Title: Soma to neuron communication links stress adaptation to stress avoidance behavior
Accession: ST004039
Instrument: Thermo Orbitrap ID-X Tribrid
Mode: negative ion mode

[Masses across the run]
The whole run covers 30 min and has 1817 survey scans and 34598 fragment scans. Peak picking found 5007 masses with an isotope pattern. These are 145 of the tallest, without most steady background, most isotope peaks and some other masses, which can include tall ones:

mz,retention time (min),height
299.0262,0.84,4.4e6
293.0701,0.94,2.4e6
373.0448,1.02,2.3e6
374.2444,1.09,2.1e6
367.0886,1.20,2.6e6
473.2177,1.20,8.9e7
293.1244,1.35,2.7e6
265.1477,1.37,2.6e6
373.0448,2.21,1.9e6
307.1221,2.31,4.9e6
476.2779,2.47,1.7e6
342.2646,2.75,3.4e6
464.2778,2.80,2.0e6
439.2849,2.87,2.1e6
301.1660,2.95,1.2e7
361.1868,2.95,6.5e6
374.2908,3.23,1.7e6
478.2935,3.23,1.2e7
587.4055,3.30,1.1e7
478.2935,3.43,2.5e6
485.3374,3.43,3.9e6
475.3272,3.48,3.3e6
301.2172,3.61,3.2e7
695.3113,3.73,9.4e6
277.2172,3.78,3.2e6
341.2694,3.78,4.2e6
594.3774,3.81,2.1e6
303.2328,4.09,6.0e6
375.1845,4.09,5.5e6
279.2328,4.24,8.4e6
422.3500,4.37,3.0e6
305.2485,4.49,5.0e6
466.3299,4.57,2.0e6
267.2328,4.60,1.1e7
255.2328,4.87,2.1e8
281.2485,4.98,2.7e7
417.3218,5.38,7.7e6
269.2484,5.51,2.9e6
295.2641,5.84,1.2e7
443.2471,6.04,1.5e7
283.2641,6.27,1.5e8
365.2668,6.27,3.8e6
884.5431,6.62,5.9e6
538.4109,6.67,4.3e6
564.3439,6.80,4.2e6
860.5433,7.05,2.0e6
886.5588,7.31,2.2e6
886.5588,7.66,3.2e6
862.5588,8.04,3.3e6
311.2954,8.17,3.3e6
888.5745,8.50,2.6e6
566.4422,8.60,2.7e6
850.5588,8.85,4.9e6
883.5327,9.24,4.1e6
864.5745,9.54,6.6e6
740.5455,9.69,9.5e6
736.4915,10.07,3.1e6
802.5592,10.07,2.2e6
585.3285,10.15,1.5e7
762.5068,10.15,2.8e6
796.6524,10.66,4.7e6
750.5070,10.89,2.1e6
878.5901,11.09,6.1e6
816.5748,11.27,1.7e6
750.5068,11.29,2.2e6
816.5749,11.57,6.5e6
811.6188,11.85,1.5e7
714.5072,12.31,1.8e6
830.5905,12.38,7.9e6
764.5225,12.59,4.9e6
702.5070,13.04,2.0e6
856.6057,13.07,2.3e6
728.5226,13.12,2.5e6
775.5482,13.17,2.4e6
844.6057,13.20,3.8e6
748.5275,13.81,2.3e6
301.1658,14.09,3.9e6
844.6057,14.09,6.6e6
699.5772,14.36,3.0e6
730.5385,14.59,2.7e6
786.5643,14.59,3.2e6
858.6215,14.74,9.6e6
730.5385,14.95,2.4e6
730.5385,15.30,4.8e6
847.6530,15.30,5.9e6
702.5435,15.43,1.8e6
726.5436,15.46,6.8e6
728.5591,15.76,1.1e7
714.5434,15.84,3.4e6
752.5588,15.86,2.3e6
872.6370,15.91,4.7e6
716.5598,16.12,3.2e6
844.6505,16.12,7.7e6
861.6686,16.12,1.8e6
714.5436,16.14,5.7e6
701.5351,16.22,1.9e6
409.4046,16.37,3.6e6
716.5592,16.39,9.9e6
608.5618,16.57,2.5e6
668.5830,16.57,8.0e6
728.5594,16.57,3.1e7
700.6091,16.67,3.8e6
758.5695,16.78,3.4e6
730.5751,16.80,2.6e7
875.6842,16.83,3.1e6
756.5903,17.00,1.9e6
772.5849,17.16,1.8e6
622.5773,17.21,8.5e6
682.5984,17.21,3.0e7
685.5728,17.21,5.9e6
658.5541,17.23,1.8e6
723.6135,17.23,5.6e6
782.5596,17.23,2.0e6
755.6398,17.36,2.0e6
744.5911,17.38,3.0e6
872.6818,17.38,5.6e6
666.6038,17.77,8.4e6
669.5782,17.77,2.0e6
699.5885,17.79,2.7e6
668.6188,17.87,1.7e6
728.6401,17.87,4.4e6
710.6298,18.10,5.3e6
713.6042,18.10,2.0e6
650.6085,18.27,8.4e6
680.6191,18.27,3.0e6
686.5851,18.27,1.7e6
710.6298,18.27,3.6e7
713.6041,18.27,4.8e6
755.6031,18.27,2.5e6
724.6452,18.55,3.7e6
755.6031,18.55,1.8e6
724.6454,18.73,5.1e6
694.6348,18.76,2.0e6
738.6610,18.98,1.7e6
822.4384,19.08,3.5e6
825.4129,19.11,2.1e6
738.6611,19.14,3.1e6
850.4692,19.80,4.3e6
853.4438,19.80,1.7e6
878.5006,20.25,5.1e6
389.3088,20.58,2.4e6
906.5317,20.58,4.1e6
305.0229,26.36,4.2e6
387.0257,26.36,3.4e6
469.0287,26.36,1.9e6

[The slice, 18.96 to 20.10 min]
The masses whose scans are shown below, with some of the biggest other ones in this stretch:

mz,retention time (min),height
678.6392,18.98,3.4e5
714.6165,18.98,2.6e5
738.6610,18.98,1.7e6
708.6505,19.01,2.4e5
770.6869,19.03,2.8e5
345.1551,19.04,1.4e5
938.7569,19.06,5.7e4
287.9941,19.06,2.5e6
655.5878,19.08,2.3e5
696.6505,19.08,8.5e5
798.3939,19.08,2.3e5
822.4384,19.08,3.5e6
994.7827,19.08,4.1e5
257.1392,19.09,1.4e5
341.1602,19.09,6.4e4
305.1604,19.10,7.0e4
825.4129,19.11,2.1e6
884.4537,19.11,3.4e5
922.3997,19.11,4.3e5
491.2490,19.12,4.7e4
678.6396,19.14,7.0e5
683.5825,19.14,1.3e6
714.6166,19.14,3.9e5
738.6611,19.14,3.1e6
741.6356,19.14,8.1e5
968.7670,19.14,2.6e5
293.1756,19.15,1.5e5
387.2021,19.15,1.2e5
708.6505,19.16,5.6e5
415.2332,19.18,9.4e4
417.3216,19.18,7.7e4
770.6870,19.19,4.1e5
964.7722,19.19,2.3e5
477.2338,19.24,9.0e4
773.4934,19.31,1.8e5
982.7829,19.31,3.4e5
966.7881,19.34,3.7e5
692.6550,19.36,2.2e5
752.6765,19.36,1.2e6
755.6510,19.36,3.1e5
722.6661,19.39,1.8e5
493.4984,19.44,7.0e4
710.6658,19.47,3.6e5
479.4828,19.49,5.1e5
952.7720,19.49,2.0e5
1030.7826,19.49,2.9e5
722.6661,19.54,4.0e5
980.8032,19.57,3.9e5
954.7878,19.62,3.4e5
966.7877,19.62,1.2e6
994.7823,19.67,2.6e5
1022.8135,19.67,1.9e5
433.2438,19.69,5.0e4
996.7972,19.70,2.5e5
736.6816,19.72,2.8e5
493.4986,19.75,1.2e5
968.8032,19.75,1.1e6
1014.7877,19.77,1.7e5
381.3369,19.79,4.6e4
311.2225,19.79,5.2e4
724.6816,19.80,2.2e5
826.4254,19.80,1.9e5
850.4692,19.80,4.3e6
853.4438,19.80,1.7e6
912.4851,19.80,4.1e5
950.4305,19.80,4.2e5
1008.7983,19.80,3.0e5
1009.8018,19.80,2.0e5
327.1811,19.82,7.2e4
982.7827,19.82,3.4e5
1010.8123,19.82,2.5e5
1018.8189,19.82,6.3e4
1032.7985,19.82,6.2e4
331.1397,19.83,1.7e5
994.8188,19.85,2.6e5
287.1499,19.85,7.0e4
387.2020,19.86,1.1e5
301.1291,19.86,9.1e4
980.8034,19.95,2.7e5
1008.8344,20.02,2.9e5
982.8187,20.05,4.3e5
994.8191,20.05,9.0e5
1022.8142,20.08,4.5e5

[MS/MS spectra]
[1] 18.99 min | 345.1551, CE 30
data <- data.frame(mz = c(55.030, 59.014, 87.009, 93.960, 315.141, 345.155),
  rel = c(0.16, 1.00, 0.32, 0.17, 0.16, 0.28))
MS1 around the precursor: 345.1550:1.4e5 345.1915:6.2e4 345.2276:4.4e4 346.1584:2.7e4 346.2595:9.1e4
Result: Best ion formula, uncertain: C16H25O8-.
Assigned peaks: 59.014 = C2H3O2-; 87.009 = C3H3O3-; 345.155 = C16H25O8- (precursor)

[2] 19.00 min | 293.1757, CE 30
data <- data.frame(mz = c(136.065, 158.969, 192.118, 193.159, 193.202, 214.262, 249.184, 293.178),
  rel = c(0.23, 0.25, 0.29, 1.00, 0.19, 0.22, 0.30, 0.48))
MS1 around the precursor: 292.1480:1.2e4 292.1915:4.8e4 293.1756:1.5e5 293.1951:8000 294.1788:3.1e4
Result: Best ion formula, uncertain: C17H25O4-.

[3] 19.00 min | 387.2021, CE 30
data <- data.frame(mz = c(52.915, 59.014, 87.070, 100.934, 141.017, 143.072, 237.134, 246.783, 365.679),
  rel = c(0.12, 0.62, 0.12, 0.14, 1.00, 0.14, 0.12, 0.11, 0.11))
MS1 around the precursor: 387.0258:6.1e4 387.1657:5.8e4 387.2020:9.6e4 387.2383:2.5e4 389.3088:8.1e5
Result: Best ion formula, uncertain: C19H31O8-. A better scan would help confirm this. Some main peaks are unassigned, so the spectrum may be mixed. The spectrum may be mixed.

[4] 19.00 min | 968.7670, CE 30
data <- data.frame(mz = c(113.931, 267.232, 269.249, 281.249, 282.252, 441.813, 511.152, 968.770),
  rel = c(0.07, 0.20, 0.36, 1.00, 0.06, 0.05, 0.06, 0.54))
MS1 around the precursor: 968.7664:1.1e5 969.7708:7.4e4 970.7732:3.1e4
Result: Ion C56H107NO9P-, likely [M-H]- of C56H108NO9P; structure open. Class: Glycerophospholipids.
Possible structures for C56H108NO9P [M-H]- (probability): CCCCCCC=CCCCCCCCCCC(=O)OCC(COP(=O)(O)OCCNC(=O)CCCCCCCCCCCCCCC)OC(=O)CCCCCCCCCCCCCCCC, p=0.09; CCCCCCCCC=CCCCCCCCC(=O)OC(COC(=O)CCCCCCCCCCCCCCCC)COP(=O)(O)OCCNC(=O)CCCCCCCCCCCCCCC, p=0.07; other, p=0.84
Assigned peaks: 267.232 = C17H31O2-; 269.249 = C17H33O2-; 281.249 = C18H33O2-; 968.770 = C56H107NO9P- (precursor)

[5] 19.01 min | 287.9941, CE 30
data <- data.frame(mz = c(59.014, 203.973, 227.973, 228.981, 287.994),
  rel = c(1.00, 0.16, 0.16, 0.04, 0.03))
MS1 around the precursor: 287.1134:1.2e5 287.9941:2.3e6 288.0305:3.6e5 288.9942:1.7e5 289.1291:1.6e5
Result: Losses from the precursor: C2H4O2 to 227.973. Candidate ion formulas, none certain: C8H8N3O5P2- 0.68. If right, neutral C8H9N3O5P2, [M-H]-. If C8H8N3O5P2-: peaks explained: 227.973 C6H4N3O3P2-, 203.973 C4H4N3O3P2-, 59.014 C2H3O2-. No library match.

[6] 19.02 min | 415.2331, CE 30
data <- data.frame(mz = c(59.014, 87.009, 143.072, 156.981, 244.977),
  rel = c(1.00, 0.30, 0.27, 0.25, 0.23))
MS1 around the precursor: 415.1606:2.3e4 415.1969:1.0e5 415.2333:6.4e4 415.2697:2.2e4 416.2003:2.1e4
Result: Best ion formula, uncertain: C21H35O8-. The spectrum may be mixed.
Assigned peaks: 59.014 = C2H3O2-; 87.009 = C3H3O3-; 143.072 = C7H11O3-

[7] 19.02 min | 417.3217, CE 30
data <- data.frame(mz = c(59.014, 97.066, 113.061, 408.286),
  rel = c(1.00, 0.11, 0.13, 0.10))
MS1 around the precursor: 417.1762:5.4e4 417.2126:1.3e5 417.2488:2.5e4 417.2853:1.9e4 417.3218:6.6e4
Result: Best ion formula, uncertain: C23H45O6-. The spectrum may be mixed.
Assigned peaks: 59.014 = C2H3O2-; 97.066 = C6H9O-; 113.061 = C6H9O2-

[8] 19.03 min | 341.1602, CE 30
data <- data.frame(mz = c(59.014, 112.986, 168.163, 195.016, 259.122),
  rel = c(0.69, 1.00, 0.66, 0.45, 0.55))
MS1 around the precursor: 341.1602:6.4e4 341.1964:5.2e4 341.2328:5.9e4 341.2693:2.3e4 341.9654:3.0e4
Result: Best ion formula, uncertain: C17H25O7-. A better scan would help confirm this. Some main peaks are unassigned, so the spectrum may be mixed. The spectrum may be mixed.

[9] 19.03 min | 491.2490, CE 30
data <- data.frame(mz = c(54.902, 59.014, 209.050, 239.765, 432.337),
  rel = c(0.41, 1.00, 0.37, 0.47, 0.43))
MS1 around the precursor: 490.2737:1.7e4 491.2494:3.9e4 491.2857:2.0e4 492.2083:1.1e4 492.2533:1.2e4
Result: Best ion formula, uncertain: C23H39O11-. Another ion of the same compound would help confirm this. The spectrum may be mixed.

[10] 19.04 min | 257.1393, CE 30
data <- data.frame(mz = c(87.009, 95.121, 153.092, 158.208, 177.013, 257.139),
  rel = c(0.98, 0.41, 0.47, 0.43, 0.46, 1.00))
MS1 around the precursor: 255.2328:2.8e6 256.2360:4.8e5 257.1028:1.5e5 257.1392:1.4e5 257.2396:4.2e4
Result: Composition C13H21O5-; not identified further. A better scan would help confirm this. The spectrum may be mixed.
Assigned peaks: 87.009 = C3H3O3-; 153.092 = C9H13O2-; 257.139 = C13H21O5- (precursor)

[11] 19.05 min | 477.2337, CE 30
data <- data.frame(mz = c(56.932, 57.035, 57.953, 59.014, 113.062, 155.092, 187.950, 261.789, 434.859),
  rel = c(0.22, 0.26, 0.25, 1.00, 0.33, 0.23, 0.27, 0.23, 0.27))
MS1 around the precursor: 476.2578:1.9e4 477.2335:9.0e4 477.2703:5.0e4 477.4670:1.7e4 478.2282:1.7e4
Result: Best ion formula, uncertain: C22H37O11-. A better scan would help confirm this. The spectrum may be mixed.
Assigned peaks: 57.035 = C3H5O-; 59.014 = C2H3O2-; 113.062 = C6H9O2-

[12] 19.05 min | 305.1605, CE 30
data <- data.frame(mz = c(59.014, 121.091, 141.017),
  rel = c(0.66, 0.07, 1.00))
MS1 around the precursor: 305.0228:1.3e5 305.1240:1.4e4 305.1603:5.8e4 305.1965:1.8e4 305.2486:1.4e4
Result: Composition C14H25O7-; not identified further. Another ion of the same compound would help confirm this. Some main peaks are unassigned, so the spectrum may be mixed. The spectrum may be mixed.

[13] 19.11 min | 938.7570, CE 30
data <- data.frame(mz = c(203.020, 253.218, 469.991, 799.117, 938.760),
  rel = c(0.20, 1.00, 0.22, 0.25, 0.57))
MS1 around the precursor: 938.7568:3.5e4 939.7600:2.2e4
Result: Best ion formula, uncertain: C55H105NO8P-. Class: Glycerophospholipids.
Assigned peaks: 253.218 = C16H29O2-; 938.760 = C55H105NO8P- (precursor)

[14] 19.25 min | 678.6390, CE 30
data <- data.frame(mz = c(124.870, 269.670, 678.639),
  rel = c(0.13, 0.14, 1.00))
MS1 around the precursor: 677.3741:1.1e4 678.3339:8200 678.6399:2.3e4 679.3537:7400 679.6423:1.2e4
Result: Composition C43H84NO4-; not identified further. A better scan would help confirm this.

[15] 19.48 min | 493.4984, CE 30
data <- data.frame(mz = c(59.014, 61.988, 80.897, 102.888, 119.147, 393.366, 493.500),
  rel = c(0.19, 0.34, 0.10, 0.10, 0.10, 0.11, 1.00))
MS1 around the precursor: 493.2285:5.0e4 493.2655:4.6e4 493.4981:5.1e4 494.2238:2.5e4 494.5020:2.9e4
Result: Best ion formula, uncertain: C33H65O2-. A better scan would help confirm this. The spectrum may be mixed.

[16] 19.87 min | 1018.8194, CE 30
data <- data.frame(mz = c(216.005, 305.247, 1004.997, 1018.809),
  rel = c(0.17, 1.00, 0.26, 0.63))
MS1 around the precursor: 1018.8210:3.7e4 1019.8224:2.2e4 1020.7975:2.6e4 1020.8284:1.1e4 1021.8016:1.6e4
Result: Ion C61H113NO8P-, likely [M-H]- of C61H114NO8P; structure open.

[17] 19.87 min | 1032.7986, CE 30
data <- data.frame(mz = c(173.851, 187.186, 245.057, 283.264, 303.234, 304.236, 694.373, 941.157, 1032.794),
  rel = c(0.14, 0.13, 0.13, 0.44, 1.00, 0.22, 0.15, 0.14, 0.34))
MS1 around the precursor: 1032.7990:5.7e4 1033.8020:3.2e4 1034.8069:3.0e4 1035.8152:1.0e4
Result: Best ion formula, uncertain: C61H111NO9P-. A better scan would help confirm this.
Possible structures for C61H112NO9P [M-H]- (probability): CCCCCC=CCC=CCC=CCC=CCCCC(=O)OC(COC(=O)CCCCCCCCCCCCCCCCC)COP(=O)(O)OCCNC(=O)CCCCCCCCCCCCCCCCC, p=0.18; CCC=CCC=CCC=CCC=CCCCCCCC(=O)OC(COC(=O)CCCCCCCCCCCCCCCCC)COP(=O)(O)OCCNC(=O)CCCCCCCCCCCCCCCCC, p=0.04; other, p=0.78
Assigned peaks: 283.264 = C18H35O2-; 303.234 = C20H31O2-; 1032.794 = C61H111NO9P- (precursor)

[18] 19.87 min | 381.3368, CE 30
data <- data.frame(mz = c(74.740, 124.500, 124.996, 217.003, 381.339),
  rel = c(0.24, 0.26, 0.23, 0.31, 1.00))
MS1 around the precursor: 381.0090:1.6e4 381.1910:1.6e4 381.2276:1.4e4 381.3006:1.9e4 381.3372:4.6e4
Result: Best ion formula, uncertain: C24H45O3-. A better scan would help confirm this. Some main peaks are unassigned, so the spectrum may be mixed. The spectrum may be mixed.

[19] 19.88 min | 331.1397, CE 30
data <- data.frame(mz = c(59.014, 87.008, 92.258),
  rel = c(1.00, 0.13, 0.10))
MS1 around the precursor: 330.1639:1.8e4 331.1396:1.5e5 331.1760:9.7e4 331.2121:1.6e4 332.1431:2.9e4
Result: Composition C15H23O8-; not identified further.
Assigned peaks: 59.014 = C2H3O2-; 87.008 = C3H3O3-

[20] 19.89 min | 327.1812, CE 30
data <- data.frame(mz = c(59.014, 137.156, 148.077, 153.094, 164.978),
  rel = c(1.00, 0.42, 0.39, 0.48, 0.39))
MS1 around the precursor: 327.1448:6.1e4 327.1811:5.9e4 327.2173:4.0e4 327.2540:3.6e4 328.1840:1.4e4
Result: Best ion formula, uncertain: C17H27O6-. A better scan would help confirm this. The spectrum may be mixed.

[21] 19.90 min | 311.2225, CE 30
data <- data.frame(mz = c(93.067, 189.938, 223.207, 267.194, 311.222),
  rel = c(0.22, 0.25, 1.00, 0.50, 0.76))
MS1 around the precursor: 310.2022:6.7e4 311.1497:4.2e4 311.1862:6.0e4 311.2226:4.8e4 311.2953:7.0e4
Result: Best ion formula, uncertain: C18H31O4-. The spectrum may be mixed.
Assigned peaks: 223.207 = C15H27O-; 311.222 = C18H31O4- (precursor)

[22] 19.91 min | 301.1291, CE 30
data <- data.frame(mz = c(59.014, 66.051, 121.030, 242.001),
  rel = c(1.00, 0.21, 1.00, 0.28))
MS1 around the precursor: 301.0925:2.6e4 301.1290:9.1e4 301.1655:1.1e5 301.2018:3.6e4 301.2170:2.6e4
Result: Best ion formula, uncertain: C14H21O7-. The spectrum may be mixed.
Assigned peaks: 59.014 = C2H3O2-; 121.030 = C7H5O2-

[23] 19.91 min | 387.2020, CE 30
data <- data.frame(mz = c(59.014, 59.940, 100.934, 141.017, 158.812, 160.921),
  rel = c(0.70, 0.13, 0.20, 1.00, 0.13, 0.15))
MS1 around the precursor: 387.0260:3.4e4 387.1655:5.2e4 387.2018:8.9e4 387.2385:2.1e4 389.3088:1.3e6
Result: Best ion formula, uncertain: C19H31O8-. A better scan would help confirm this. Some main peaks are unassigned, so the spectrum may be mixed. The spectrum may be mixed.

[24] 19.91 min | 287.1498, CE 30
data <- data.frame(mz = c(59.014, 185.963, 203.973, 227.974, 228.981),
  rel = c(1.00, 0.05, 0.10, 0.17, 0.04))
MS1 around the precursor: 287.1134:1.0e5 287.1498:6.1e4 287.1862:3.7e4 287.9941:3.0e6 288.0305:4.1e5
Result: Best ion formula, uncertain: C14H23O6-. The spectrum may be mixed.
Assigned peaks: 59.014 = C2H3O2-

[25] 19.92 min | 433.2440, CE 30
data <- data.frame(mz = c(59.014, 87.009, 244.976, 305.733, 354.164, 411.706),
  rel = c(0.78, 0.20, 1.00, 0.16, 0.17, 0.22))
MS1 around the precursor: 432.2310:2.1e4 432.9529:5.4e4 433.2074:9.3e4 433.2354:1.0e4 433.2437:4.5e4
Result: Best ion formula, uncertain: C21H37O9-. Another ion of the same compound would help confirm this. Some main peaks are unassigned, so the spectrum may be mixed. The spectrum may be mixed.

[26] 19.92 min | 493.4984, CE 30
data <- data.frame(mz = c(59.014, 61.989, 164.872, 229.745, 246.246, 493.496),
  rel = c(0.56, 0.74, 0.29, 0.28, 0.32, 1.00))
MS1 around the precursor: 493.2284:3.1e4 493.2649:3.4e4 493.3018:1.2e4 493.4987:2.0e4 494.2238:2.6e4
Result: Best ion formula, uncertain: C33H65O2-. A better scan would help confirm this. Some main peaks are unassigned, so the spectrum may be mixed. The spectrum may be mixed.

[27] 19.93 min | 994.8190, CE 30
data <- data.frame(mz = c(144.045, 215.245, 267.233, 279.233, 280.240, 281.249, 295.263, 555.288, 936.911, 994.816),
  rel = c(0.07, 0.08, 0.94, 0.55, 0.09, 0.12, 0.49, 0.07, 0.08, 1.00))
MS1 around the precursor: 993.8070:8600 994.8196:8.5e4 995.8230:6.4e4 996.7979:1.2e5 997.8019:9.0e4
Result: Ion C59H113NO8P-, likely [M-H]- of C59H114NO8P; structure open. Class: Glycerophospholipids. A better scan would help confirm this.
Possible structures for C59H114NO8P [M-H]- (probability): CCCCCCCCC=CCCCCCCCC(=O)OC(COC=CCCCCCCCCCCCCCCCC)COP(=O)(O)OCCNC(=O)CCCCCCCCCCCCCCCCC, p=0.24; other, p=0.76
Assigned peaks: 144.045 = C9H6NO-; 267.233 = C17H31O2-; 279.233 = C18H31O2-; 281.249 = C18H33O2-; 295.263 = C19H35O2-; 994.816 = C59H113NO8P- (precursor)

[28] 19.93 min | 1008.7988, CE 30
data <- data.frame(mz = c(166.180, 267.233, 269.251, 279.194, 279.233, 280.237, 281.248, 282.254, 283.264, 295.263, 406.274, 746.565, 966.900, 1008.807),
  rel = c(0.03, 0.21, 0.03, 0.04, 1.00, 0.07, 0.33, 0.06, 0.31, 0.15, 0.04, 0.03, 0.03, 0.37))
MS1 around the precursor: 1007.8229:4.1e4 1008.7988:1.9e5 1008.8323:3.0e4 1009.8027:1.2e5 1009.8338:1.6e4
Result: Ion C59H111NO9P-, likely [M-H]- of C59H112NO9P; structure open. Class: Glycerophospholipids.
Assigned peaks: 267.233 = C17H31O2-; 279.233 = C18H31O2-; 281.248 = C18H33O2-; 283.264 = C18H35O2-; 406.274 = C20H41NO5P-; 1008.807 = C59H111NO9P- (precursor)

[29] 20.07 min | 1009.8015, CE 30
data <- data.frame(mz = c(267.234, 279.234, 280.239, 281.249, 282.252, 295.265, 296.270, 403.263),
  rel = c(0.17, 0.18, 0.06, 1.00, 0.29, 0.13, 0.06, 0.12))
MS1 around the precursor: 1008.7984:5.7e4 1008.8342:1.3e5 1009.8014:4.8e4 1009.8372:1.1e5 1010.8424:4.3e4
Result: Tentatively CCCCCC=CCC=CCCCCCCCC(=O)OCC(COP(=O)(O)OCCNC(=O)CCCCC)OC(=O)CCCCCCCCCCCCCCCCCCCCCCCCCCCCC or a related isomer (C59H112NO9P, [M-H]-). What was isolated is the M+1 isotope of that ion. The spectrum may be mixed.

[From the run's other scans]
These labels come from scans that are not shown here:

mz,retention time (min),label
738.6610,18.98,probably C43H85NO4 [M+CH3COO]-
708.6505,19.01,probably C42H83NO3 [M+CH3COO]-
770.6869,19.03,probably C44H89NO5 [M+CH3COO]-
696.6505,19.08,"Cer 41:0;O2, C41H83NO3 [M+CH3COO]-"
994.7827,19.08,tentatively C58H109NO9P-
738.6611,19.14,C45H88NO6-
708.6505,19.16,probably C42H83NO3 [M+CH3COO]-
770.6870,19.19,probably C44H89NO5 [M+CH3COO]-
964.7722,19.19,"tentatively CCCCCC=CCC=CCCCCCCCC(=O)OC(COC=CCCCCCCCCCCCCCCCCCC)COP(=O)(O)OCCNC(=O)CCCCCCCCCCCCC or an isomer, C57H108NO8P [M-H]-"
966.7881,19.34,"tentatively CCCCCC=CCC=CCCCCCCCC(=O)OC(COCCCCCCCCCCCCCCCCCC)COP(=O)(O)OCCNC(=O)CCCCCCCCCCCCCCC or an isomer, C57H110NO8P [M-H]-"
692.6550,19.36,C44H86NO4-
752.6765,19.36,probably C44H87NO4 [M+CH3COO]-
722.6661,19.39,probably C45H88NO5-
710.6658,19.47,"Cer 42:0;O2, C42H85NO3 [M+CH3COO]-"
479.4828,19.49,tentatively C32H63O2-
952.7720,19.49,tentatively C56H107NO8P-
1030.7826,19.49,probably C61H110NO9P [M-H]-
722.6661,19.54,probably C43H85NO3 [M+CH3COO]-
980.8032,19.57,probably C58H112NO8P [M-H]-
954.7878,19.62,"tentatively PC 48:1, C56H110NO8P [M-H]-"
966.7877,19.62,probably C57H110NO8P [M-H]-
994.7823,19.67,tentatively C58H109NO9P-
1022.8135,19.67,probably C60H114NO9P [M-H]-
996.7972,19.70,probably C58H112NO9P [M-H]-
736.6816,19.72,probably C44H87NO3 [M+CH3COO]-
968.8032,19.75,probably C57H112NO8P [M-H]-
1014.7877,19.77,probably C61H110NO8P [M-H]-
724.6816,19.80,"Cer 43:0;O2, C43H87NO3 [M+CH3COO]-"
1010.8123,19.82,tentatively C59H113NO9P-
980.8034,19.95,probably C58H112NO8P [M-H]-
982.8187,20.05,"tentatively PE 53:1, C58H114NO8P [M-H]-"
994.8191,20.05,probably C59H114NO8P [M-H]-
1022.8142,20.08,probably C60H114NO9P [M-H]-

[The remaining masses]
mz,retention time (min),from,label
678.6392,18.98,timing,probably [M-H]- of the molecule that gives 738.6610 (C43H85NO4)
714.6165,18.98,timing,probably [M+Cl]- of the molecule that gives 738.6610 (C43H85NO4)
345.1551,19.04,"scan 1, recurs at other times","tentatively C16H25O8- (perhaps background, or a peak's tail)"
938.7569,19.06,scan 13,tentatively C55H105NO8P-
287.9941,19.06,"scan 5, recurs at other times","not assigned (perhaps background, or a peak's tail)"
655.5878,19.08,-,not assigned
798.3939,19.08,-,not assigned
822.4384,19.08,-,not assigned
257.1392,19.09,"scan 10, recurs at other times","probably C13H21O5- (the spectrum may be mixed) (perhaps background, or a peak's tail)"
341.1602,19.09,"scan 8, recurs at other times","tentatively C17H25O7- (the spectrum may be mixed) (perhaps background, or a peak's tail)"
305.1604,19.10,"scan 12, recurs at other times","probably C14H25O7- (the spectrum may be mixed) (perhaps background, or a peak's tail)"
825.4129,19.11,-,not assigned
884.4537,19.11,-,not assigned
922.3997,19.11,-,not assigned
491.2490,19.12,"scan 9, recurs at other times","tentatively C23H39O11- (the spectrum may be mixed) (perhaps background, or a peak's tail)"
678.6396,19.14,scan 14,"probably C43H84NO4-, which with 714.6166 and 741.6356 fits [M-H]- of C43H85NO4"
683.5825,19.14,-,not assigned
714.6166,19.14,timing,probably [M+Cl]- of the molecule that gives 678.6396 (C43H85NO4)
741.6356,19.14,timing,probably [M+NO3]- of the molecule that gives 678.6396 (C43H85NO4)
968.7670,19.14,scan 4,probably C56H108NO9P [M-H]-
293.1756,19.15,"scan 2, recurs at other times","tentatively C17H25O4- (perhaps background, or a peak's tail)"
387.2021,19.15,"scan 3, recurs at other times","tentatively C19H31O8- (the spectrum may be mixed) (perhaps background, or a peak's tail)"
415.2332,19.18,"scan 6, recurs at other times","tentatively C21H35O8- (the spectrum may be mixed) (perhaps background, or a peak's tail)"
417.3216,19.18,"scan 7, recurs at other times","tentatively C23H45O6- (the spectrum may be mixed) (perhaps background, or a peak's tail)"
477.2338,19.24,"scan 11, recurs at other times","tentatively C22H37O11- (the spectrum may be mixed) (perhaps background, or a peak's tail)"
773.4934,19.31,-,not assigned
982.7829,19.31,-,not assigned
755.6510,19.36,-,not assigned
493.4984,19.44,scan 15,tentatively C33H65O2- (the spectrum may be mixed)
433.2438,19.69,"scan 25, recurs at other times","tentatively C21H37O9- (the spectrum may be mixed) (perhaps background, or a peak's tail)"
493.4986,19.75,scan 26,tentatively C33H65O2- (the spectrum may be mixed)
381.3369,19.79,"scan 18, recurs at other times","tentatively C24H45O3- (the spectrum may be mixed) (perhaps background, or a peak's tail)"
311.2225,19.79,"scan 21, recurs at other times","tentatively C18H31O4- (the spectrum may be mixed) (perhaps background, or a peak's tail)"
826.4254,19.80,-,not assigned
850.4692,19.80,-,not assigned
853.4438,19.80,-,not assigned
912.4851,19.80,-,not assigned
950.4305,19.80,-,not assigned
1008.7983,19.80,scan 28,probably C59H112NO9P [M-H]-
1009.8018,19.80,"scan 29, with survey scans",probably an isotope peak of 1008.7983
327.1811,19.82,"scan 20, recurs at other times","tentatively C17H27O6- (the spectrum may be mixed) (perhaps background, or a peak's tail)"
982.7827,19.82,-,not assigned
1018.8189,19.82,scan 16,probably C61H114NO8P [M-H]-
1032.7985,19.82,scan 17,tentatively C61H111NO9P-
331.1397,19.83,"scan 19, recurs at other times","C15H23O8- (perhaps background, or a peak's tail)"
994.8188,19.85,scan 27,probably C59H114NO8P [M-H]-
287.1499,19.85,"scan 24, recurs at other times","tentatively C14H23O6- (the spectrum may be mixed) (perhaps background, or a peak's tail)"
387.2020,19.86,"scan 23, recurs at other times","tentatively C19H31O8- (the spectrum may be mixed) (perhaps background, or a peak's tail)"
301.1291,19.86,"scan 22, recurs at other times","tentatively C14H21O7- (the spectrum may be mixed) (perhaps background, or a peak's tail)"
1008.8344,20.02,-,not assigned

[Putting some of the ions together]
- At 18.98 min, 3 masses probably come from one molecule, C43H85NO4: 738.6610 [M+CH3COO]-, 678.6392 [M-H]- and 714.6165 [M+Cl]-.
- At 19.14 min, 3 masses probably come from one molecule, C43H85NO4: 678.6396 [M-H]-, 714.6166 [M+Cl]- and 741.6356 [M+NO3]-.